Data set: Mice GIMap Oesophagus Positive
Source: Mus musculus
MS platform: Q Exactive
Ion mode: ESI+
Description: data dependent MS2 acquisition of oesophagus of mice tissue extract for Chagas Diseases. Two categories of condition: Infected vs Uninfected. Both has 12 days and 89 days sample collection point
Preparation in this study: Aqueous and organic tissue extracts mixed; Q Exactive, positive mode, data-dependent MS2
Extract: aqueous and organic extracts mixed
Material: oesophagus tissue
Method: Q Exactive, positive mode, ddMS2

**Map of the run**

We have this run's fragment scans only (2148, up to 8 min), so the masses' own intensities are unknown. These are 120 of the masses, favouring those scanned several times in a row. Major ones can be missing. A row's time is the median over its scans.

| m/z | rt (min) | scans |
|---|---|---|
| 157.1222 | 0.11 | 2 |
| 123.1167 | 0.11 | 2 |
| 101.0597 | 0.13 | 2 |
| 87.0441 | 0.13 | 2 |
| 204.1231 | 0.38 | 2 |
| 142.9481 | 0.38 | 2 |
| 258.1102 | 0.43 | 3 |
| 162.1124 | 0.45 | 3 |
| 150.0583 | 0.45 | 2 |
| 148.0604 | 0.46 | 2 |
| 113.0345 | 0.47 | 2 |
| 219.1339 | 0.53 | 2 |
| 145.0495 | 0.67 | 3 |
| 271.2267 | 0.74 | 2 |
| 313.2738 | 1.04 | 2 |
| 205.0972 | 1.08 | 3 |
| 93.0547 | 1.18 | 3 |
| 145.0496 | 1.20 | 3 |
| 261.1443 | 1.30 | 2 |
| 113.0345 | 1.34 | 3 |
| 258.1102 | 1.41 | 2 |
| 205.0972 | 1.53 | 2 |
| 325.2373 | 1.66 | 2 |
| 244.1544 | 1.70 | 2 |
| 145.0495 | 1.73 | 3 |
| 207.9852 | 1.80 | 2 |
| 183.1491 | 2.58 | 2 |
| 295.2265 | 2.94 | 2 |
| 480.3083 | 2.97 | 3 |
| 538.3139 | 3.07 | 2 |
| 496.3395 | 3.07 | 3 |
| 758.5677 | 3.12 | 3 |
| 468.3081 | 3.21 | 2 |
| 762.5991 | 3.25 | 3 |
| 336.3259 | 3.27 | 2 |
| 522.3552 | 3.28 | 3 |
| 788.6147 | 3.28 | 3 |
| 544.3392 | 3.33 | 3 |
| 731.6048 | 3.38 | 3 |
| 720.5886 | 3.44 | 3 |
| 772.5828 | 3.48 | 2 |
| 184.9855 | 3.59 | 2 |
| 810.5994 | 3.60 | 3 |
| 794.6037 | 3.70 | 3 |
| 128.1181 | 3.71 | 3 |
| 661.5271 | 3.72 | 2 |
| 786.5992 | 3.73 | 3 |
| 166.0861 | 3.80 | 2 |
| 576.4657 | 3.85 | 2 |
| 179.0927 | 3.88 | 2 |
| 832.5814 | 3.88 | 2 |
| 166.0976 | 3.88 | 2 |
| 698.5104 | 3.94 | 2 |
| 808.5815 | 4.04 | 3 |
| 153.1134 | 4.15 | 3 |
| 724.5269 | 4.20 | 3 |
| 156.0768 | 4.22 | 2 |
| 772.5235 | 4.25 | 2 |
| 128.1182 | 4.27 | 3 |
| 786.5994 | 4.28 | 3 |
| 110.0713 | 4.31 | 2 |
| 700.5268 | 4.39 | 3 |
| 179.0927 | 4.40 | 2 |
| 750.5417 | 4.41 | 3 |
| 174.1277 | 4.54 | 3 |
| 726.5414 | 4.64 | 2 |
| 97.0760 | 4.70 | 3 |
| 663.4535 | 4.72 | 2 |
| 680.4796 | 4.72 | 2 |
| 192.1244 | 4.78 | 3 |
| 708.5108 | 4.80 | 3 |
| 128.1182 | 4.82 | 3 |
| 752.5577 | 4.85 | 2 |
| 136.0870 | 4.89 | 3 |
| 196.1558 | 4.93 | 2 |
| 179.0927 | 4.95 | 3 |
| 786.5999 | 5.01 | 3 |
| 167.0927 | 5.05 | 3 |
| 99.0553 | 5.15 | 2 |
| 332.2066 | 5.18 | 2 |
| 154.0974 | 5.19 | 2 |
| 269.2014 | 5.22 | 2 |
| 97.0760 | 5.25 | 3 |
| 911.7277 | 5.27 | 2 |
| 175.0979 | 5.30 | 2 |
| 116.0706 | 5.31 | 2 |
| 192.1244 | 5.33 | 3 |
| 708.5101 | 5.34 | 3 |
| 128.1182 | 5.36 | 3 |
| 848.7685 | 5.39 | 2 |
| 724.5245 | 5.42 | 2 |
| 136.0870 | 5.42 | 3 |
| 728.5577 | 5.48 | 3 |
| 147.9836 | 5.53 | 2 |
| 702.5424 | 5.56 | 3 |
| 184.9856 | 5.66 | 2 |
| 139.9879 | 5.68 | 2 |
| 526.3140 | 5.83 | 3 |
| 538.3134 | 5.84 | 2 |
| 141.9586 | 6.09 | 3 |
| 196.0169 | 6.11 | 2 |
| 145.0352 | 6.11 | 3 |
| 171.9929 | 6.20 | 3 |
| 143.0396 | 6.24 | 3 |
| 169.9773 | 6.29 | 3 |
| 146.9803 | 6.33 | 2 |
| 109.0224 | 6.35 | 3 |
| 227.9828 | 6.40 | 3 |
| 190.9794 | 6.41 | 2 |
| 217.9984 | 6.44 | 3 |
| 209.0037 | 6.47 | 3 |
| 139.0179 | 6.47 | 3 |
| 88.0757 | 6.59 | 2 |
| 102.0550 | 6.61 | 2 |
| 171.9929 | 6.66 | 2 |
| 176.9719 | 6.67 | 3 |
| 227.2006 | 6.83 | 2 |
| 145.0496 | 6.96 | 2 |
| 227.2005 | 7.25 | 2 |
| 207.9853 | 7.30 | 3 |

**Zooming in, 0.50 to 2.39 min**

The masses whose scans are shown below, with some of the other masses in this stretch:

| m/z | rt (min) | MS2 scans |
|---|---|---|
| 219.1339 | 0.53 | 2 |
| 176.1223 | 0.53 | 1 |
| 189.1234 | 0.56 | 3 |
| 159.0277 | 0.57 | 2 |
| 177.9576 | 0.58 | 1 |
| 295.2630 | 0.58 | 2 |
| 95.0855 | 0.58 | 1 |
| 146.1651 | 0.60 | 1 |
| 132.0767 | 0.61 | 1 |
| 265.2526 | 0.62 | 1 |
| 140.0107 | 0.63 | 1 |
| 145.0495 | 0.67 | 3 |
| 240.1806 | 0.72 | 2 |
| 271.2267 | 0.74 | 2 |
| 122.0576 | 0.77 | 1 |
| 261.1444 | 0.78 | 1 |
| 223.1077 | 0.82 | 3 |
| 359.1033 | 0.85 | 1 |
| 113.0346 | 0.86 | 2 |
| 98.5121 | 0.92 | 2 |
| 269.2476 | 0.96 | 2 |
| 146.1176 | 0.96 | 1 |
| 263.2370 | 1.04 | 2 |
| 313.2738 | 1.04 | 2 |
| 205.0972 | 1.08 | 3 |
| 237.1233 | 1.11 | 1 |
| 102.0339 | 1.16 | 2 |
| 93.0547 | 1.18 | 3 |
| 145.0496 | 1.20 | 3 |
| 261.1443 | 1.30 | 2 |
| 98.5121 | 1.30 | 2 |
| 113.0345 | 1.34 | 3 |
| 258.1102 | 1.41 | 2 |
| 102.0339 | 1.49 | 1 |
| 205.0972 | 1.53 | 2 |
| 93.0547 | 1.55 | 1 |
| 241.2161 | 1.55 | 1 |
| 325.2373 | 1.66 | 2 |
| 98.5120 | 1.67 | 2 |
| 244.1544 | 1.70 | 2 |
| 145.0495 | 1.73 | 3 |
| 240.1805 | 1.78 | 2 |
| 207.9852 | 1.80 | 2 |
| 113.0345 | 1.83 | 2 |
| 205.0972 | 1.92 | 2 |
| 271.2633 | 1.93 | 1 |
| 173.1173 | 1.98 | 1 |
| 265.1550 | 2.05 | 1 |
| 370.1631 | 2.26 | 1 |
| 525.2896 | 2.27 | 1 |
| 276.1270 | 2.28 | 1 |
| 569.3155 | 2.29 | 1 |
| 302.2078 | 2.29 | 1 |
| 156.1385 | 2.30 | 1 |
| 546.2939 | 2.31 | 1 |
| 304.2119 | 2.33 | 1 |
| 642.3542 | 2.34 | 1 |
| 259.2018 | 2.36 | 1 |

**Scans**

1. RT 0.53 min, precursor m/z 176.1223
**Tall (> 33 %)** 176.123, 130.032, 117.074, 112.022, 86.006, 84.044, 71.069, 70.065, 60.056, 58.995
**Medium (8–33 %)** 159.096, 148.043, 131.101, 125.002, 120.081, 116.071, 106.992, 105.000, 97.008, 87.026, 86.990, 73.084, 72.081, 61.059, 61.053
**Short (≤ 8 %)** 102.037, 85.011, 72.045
The ion is C6H15N4O2+. What was isolated is the M+1 isotope of that ion.

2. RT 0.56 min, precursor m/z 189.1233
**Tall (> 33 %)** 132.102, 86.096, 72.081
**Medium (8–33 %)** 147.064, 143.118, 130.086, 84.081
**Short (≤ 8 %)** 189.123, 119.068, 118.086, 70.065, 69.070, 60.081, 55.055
C8H17N2O3+; most likely C8H16N2O3 as [M+H]+. No structure assigned. Estimated probability 0.97.
Peaks: 189.123 C8H17N2O3+ (precursor); 143.118 C7H15N2O+ (loss of CH2O2); 132.102 C6H14NO2+ (loss of C2H3NO); 130.086 C6H12NO2+ (loss of C2H5NO); 118.086 C5H12NO2+ (loss of C3H5NO); 86.096 C5H12N+; 84.081 C5H10N+; 72.081 C4H10N+; 70.065 C4H8N+; 69.070 C5H9+; 60.081 C3H10N+; 55.055 C4H7+
Possible structures for C8H16N2O3 [M+H]+ (probability): Gly-Ile, CCC(C)C(NC(=O)CN)C(=O)O (0.18); Gly-Leu, CC(C)CC(NC(=O)CN)C(=O)O (0.06); other (0.76)

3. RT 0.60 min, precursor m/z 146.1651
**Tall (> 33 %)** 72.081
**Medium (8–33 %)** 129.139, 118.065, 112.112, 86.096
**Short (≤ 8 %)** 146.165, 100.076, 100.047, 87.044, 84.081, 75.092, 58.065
C7H19N3, seen as [M+H]+; assigned to spermidine, NCCCCNCCCN. Estimated probability 0.97.
Peaks: 146.165 C7H20N3+ (precursor); 129.139 C7H17N2+ (loss of NH3); 86.096 C5H12N+ (loss of C2H8N2); 75.092 C3H11N2+ (loss of C4H9N); 72.081 C4H10N+ (loss of C3H10N2); 58.065 C3H8N+ (loss of C4H12N2)
Possible structures for C7H19N3 [M+H]+ (probability): spermidine, NCCCCNCCCN (0.97); other (0.03)

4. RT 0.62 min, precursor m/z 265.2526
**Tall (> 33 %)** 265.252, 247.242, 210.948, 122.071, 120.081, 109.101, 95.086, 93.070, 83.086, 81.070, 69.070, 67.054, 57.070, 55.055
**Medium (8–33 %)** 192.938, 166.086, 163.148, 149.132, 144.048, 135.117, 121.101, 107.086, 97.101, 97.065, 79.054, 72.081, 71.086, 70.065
Losses from the precursor: H2O to 247.242. By mass alone: 163.148 C12H19+, 149.132 C11H17+, 135.117 C10H15+, 121.101 C9H13+, 109.101 C8H13+, 107.086 C8H11+, 97.101 C7H13+, 97.065 C6H9O+, 95.086 C7H11+, 93.070 C7H9+, 83.086 C6H11+, 81.070 C6H9+, 79.054 C6H7+, 71.086 C5H11+, 69.070 C5H9+, 67.054 C5H7+, 57.070 C4H9+, 55.055 C4H7+.

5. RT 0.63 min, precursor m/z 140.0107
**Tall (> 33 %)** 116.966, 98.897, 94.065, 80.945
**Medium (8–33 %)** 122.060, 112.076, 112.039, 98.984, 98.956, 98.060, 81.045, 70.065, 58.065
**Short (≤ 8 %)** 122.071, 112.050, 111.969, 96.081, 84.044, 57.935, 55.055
Tentative composition C2H7NO4P+. Some main peaks are unassigned, so the spectrum may be mixed.

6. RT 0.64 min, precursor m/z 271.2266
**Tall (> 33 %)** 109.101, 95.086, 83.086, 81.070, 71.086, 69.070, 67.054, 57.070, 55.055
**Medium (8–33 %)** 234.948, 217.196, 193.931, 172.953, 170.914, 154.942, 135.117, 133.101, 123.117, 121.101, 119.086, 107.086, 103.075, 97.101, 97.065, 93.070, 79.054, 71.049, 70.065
Level 4: C16H31O3+.
Peaks: 217.196 C16H25+ (loss of 3 H2O); 135.117 C10H15+; 133.101 C10H13+; 123.117 C9H15+; 121.101 C9H13+; 119.086 C9H11+; 109.101 C8H13+; 107.086 C8H11+; 103.075 C5H11O2+; 97.101 C7H13+; 97.065 C6H9O+; 95.086 C7H11+; 93.070 C7H9+; 83.086 C6H11+; 81.070 C6H9+; 79.054 C6H7+; 71.086 C5H11+; 71.049 C4H7O+; 69.070 C5H9+; 67.054 C5H7+; 57.070 C4H9+; 55.055 C4H7+

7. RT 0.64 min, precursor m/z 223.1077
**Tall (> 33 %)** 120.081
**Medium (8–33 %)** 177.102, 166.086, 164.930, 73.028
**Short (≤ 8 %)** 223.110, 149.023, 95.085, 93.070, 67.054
[M+H]+ of C11H14N2O3; probably Glycyl-phenylalanine, NCC(=O)NC(Cc1ccccc1)C(=O)O or a near isomer. Estimated probability 0.88. Likely class: Carboxylic acids and derivatives.
Peaks: 223.110 C11H15N2O3+ (precursor); 177.102 C10H13N2O+ (loss of CH2O2); 166.086 C9H12NO2+ (loss of C2H3NO); 149.023 C8H5O3+ (loss of C3H10N2); 120.081 C8H10N+; 95.085 C7H11+; 93.070 C7H9+; 73.028 C3H5O2+; 67.054 C5H7+

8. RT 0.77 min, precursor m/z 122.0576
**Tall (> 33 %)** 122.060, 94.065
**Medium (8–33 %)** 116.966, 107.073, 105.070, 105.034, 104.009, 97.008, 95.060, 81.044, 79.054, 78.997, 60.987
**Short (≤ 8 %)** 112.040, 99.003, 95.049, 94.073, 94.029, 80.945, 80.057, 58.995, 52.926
C7H8NO+; most likely C7H7NO as [M+H]+. No structure assigned.

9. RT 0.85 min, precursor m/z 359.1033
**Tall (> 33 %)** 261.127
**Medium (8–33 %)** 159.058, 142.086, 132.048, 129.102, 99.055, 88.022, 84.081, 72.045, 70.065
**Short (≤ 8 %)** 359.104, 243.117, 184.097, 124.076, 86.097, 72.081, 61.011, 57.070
[M+H]+ of C11H23N2O7PS, probably Phosphopantetheine, CC(C)(COP(=O)(O)O)C(O)C(=O)NCCC(=O)NCCS. Estimated probability 0.79.
Peaks: 359.104 C11H24N2O7PS+ (precursor); 261.127 C11H21N2O3S+ (loss of H3PO4); 243.117 C9H24O3PS+; 184.097 C9H14NO3+; 159.058 C6H11N2OS+; 142.086 C7H12NO2+; 132.048 C5H10NOS+; 129.102 C6H13N2O+; 124.076 C7H10NO+; 99.055 C4H7N2O+; 88.022 C3H6NS+; 86.097 C5H12N+; 84.081 C5H10N+; 72.081 C4H10N+; 72.045 C3H6NO+; 70.065 C4H8N+; 61.011 C2H5S+; 57.070 C4H9+
Possible structures for C11H23N2O7PS [M+H]+ (probability): Phosphopantetheine, CC(C)(COP(=O)(O)O)C(O)C(=O)NCCC(=O)NCCS (0.79); other (0.21)

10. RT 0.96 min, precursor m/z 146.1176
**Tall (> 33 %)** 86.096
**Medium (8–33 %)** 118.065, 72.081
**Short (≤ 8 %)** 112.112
The ion is C7H16NO2+. Estimated probability 1.00.
Peaks: 86.096 C5H12N+ (loss of C2H4O2); 72.081 C4H10N+ (loss of C3H6O2)

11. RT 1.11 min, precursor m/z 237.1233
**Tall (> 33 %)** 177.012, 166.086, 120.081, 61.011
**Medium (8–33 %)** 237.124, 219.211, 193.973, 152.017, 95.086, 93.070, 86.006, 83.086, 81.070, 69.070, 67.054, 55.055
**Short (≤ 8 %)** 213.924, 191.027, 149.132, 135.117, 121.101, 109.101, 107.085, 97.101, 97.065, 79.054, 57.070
C12H17N2O3+; most likely C12H16N2O3 as [M+H]+. No structure assigned. Estimated probability 0.95. Likely class: Carboxylic acids and derivatives.
Peaks: 237.124 C12H17N2O3+ (precursor); 166.086 C9H12NO2+ (loss of C3H5NO); 149.132 C11H17+ (loss of CN2O3); 135.117 C10H15+; 121.101 C9H13+; 120.081 C8H10N+; 109.101 C8H13+; 107.085 C8H11+; 97.101 C7H13+; 97.065 C6H9O+; 95.086 C7H11+; 93.070 C7H9+; 83.086 C6H11+; 81.070 C6H9+; 79.054 C6H7+; 69.070 C5H9+; 67.054 C5H7+; 57.070 C4H9+; 55.055 C4H7+
Possible structures for C12H16N2O3 [M+H]+ (probability): Ala-phe, CC(N)C(=O)NC(Cc1ccccc1)C(=O)O (0.26); beta-Ala-Phe, NCCC(=O)NC(Cc1ccccc1)C(=O)O (0.04); other (0.70)

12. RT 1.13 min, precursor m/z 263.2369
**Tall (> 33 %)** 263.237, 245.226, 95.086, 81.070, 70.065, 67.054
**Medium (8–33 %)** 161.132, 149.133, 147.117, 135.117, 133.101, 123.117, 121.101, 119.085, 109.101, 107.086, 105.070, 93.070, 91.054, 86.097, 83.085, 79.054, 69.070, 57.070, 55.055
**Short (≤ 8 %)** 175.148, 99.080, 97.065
[M+H-H2O]+ of FA 18:2, C18H32O2; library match, given at the level the spectrum supports.
Peaks: 263.237 C18H31O+ (precursor); 175.148 C13H19+ (loss of C5H12O); 161.132 C12H17+; 149.133 C11H17+; 147.117 C11H15+; 135.117 C10H15+; 133.101 C10H13+; 123.117 C9H15+; 121.101 C9H13+; 119.085 C9H11+; 109.101 C8H13+; 107.086 C8H11+; 105.070 C8H9+; 99.080 C6H11O+; 97.065 C6H9O+; 95.086 C7H11+; 93.070 C7H9+; 91.054 C7H7+; 83.085 C6H11+; 81.070 C6H9+; 79.054 C6H7+; 69.070 C5H9+; 67.054 C5H7+; 57.070 C4H9+; 55.055 C4H7+

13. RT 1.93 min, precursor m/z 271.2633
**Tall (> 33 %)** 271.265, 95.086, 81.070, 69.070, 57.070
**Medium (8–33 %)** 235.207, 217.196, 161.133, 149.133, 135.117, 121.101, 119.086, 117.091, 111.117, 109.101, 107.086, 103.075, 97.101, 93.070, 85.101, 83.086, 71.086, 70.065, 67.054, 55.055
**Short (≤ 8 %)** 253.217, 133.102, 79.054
By mass alone: 117.091 C6H13O2+, 111.117 C8H15+, 103.075 C5H11O2+, 97.101 C7H13+, 85.101 C6H13+, 83.086 C6H11+, 71.086 C5H11+, 70.065 C4H8N+, 69.070 C5H9+, 67.054 C5H7+, 57.070 C4H9+, 55.055 C4H7+.

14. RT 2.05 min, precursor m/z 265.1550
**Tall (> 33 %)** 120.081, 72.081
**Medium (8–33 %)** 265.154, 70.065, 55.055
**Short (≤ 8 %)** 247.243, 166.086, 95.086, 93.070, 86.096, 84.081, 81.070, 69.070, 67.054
C14H21N2O3+; most likely C14H20N2O3 as [M+H]+. No structure assigned. A better scan would help confirm this. Estimated probability 0.74.
Peaks: 265.154 C14H21N2O3+ (precursor); 166.086 C9H12NO2+ (loss of C5H9NO); 120.081 C8H10N+; 95.086 C7H11+; 93.070 C7H9+; 86.096 C5H12N+; 84.081 C5H10N+; 81.070 C6H9+; 72.081 C4H10N+; 70.065 C4H8N+; 69.070 C5H9+; 67.054 C5H7+; 55.055 C4H7+
Possible structures for C14H20N2O3 [M+H]+ (probability): Phenylalanylvaline, CC(C)C(NC(=O)C(N)Cc1ccccc1)C(=O)O (0.29); other (0.71)

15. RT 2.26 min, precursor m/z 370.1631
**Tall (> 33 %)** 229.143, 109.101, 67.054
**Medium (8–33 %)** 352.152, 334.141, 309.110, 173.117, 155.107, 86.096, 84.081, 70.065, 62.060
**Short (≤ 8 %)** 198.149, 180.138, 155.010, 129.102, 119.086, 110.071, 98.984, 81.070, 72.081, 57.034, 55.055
Tentatively the lipid LPE 9:1;O (C14H28NO8P, [M+H]+). Estimated probability 0.94.
Peaks: 352.152 C14H27NO7P+ (loss of H2O); 334.141 C14H25NO6P+ (loss of 2 H2O); 309.110 C12H22O7P+ (loss of C2H7NO); 229.143 C12H21O4+; 198.149 C11H20NO2+; 180.138 C11H18NO+; 173.117 C9H17O3+; 155.107 C9H15O2+; 155.010 C3H8O5P+; 119.086 C9H11+; 109.101 C8H13+; 98.984 H4O4P+; 86.096 C5H12N+; 84.081 C5H10N+; 81.070 C6H9+; 72.081 C4H10N+; 70.065 C4H8N+; 67.054 C5H7+; 62.060 C2H8NO+; 57.034 C3H5O+; 55.055 C4H7+

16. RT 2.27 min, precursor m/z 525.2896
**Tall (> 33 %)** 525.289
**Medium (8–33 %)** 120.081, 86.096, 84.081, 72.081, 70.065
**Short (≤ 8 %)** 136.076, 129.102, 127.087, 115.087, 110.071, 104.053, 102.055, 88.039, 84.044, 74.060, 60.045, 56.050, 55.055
By mass alone: 136.076 C8H10NO+, 129.102 C6H13N2O+, 120.081 C8H10N+, 110.071 C5H8N3+, 102.055 C4H8NO2+, 88.039 C3H6NO2+, 86.096 C5H12N+, 84.081 C5H10N+, 84.044 C4H6NO+, 74.060 C3H8NO+, 72.081 C4H10N+, 70.065 C4H8N+, 60.045 C2H6NO+, 56.050 C3H6N+, 55.055 C4H7+. Ranked ion formulas (unconfirmed): C29H41N4O3S+, score 0.21.

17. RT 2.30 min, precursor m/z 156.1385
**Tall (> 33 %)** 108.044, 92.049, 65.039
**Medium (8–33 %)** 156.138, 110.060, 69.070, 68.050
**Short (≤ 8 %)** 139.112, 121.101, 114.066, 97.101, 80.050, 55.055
Tentative composition C9H18NO+. Possibly formed in the source. Some main peaks are unassigned, so the spectrum may be mixed.

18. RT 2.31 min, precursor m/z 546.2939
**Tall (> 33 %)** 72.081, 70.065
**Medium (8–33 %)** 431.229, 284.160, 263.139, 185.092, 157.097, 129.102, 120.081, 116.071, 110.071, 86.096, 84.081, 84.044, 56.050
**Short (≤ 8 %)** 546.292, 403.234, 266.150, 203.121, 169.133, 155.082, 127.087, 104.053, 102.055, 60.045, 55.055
By mass alone: 169.133 C9H17N2O+, 157.097 C7H13N2O2+, 129.102 C6H13N2O+, 127.087 C6H11N2O+, 120.081 C8H10N+, 116.071 C5H10NO2+, 110.071 C5H8N3+, 86.096 C5H12N+, 84.081 C5H10N+, 84.044 C4H6NO+, 72.081 C4H10N+, 70.065 C4H8N+, 60.045 C2H6NO+, 56.050 C3H6N+, 55.055 C4H7+.

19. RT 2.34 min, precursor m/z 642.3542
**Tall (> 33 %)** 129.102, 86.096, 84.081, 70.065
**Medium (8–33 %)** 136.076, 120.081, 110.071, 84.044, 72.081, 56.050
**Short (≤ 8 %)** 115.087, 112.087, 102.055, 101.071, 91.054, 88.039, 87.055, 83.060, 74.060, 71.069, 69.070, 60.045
By mass alone: 136.076 C8H10NO+, 129.102 C6H13N2O+, 120.081 C8H10N+, 110.071 C5H8N3+, 102.055 C4H8NO2+, 101.071 C4H9N2O+, 91.054 C7H7+, 87.055 C3H7N2O+, 86.096 C5H12N+, 84.081 C5H10N+, 84.044 C4H6NO+, 83.060 C4H7N2+, 74.060 C3H8NO+, 72.081 C4H10N+, 70.065 C4H8N+, 69.070 C5H9+, 56.050 C3H6N+.

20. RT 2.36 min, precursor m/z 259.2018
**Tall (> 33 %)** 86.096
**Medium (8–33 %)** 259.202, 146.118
Tentatively Leu-leu-ome, COC(=O)C(CC(C)C)NC(=O)C(N)CC(C)C or a related isomer (C13H26N2O3, [M+H]+). Estimated probability 0.52.
Peaks: 259.202 C13H27N2O3+ (precursor); 146.118 C7H16NO2+; 86.096 C5H12N+

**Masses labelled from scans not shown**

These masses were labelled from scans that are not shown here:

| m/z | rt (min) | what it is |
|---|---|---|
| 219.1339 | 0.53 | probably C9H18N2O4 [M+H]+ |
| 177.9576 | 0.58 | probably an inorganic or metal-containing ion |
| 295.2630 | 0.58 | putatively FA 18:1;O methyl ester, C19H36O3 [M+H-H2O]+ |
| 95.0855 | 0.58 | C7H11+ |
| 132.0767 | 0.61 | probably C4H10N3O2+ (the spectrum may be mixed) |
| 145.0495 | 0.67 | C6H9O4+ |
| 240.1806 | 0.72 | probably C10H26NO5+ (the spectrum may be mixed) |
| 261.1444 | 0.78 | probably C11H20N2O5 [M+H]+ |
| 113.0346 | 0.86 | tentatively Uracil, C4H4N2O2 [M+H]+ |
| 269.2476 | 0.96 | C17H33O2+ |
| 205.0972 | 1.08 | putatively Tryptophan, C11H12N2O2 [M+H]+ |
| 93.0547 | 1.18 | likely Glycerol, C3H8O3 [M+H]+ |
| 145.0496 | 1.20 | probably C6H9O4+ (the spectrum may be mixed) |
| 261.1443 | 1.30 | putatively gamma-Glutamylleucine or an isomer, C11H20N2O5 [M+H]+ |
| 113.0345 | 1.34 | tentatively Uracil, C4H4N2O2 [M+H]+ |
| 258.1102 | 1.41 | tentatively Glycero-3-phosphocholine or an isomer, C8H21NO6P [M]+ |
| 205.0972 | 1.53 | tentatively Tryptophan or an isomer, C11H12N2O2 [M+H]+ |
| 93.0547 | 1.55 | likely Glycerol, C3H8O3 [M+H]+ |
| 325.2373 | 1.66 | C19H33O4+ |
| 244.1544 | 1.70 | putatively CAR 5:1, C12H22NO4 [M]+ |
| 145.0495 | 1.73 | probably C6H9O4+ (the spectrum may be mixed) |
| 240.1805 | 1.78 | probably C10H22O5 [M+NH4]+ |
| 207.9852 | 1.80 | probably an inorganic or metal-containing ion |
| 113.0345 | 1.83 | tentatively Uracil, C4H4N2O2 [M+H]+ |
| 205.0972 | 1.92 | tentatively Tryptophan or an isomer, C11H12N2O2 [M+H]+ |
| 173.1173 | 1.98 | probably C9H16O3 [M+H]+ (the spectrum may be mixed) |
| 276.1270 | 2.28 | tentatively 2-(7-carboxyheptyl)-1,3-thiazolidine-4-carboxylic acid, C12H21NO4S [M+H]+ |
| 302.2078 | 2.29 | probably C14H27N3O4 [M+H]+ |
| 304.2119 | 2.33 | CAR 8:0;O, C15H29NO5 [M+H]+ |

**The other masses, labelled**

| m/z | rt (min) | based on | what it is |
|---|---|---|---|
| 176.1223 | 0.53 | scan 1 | perhaps an isotope peak of C6H15N4O2+ |
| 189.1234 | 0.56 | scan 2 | probably C8H16N2O3 [M+H]+ |
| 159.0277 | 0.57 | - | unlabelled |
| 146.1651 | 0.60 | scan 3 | spermidine, C7H19N3 [M+H]+ |
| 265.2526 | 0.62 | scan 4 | unlabelled |
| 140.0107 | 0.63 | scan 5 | tentatively C2H7NO4P+ (the spectrum may be mixed) |
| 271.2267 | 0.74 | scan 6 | C16H31O3+ |
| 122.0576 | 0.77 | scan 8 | probably C7H7NO [M+H]+ |
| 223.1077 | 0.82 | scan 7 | likely Glycyl-phenylalanine or an isomer, C11H14N2O3 [M+H]+ |
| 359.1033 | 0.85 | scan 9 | likely Phosphopantetheine, C11H23N2O7PS [M+H]+ |
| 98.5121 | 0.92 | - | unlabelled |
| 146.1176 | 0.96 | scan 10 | C7H16NO2+ |
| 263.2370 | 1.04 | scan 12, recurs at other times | putatively FA 18:2, C18H32O2 [M+H-H2O]+ (perhaps background, or a peak's tail) |
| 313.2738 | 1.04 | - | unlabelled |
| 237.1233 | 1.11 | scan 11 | probably C12H16N2O3 [M+H]+ |
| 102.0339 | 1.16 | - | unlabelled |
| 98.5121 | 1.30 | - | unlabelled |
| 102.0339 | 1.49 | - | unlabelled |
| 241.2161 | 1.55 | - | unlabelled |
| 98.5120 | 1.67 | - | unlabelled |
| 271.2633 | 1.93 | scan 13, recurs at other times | unlabelled (perhaps background, or a peak's tail) |
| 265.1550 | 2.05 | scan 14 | probably C14H20N2O3 [M+H]+ |
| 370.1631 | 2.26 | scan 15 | tentatively LPE 9:1;O, C14H28NO8P [M+H]+ |
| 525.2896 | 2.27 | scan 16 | unlabelled |
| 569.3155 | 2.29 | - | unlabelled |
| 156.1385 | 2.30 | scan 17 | tentatively C9H18NO+ (the spectrum may be mixed) |
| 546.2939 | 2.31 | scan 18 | unlabelled |
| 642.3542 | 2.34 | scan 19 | unlabelled |
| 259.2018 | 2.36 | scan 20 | tentatively Leu-leu-ome or an isomer, C13H26N2O3 [M+H]+ |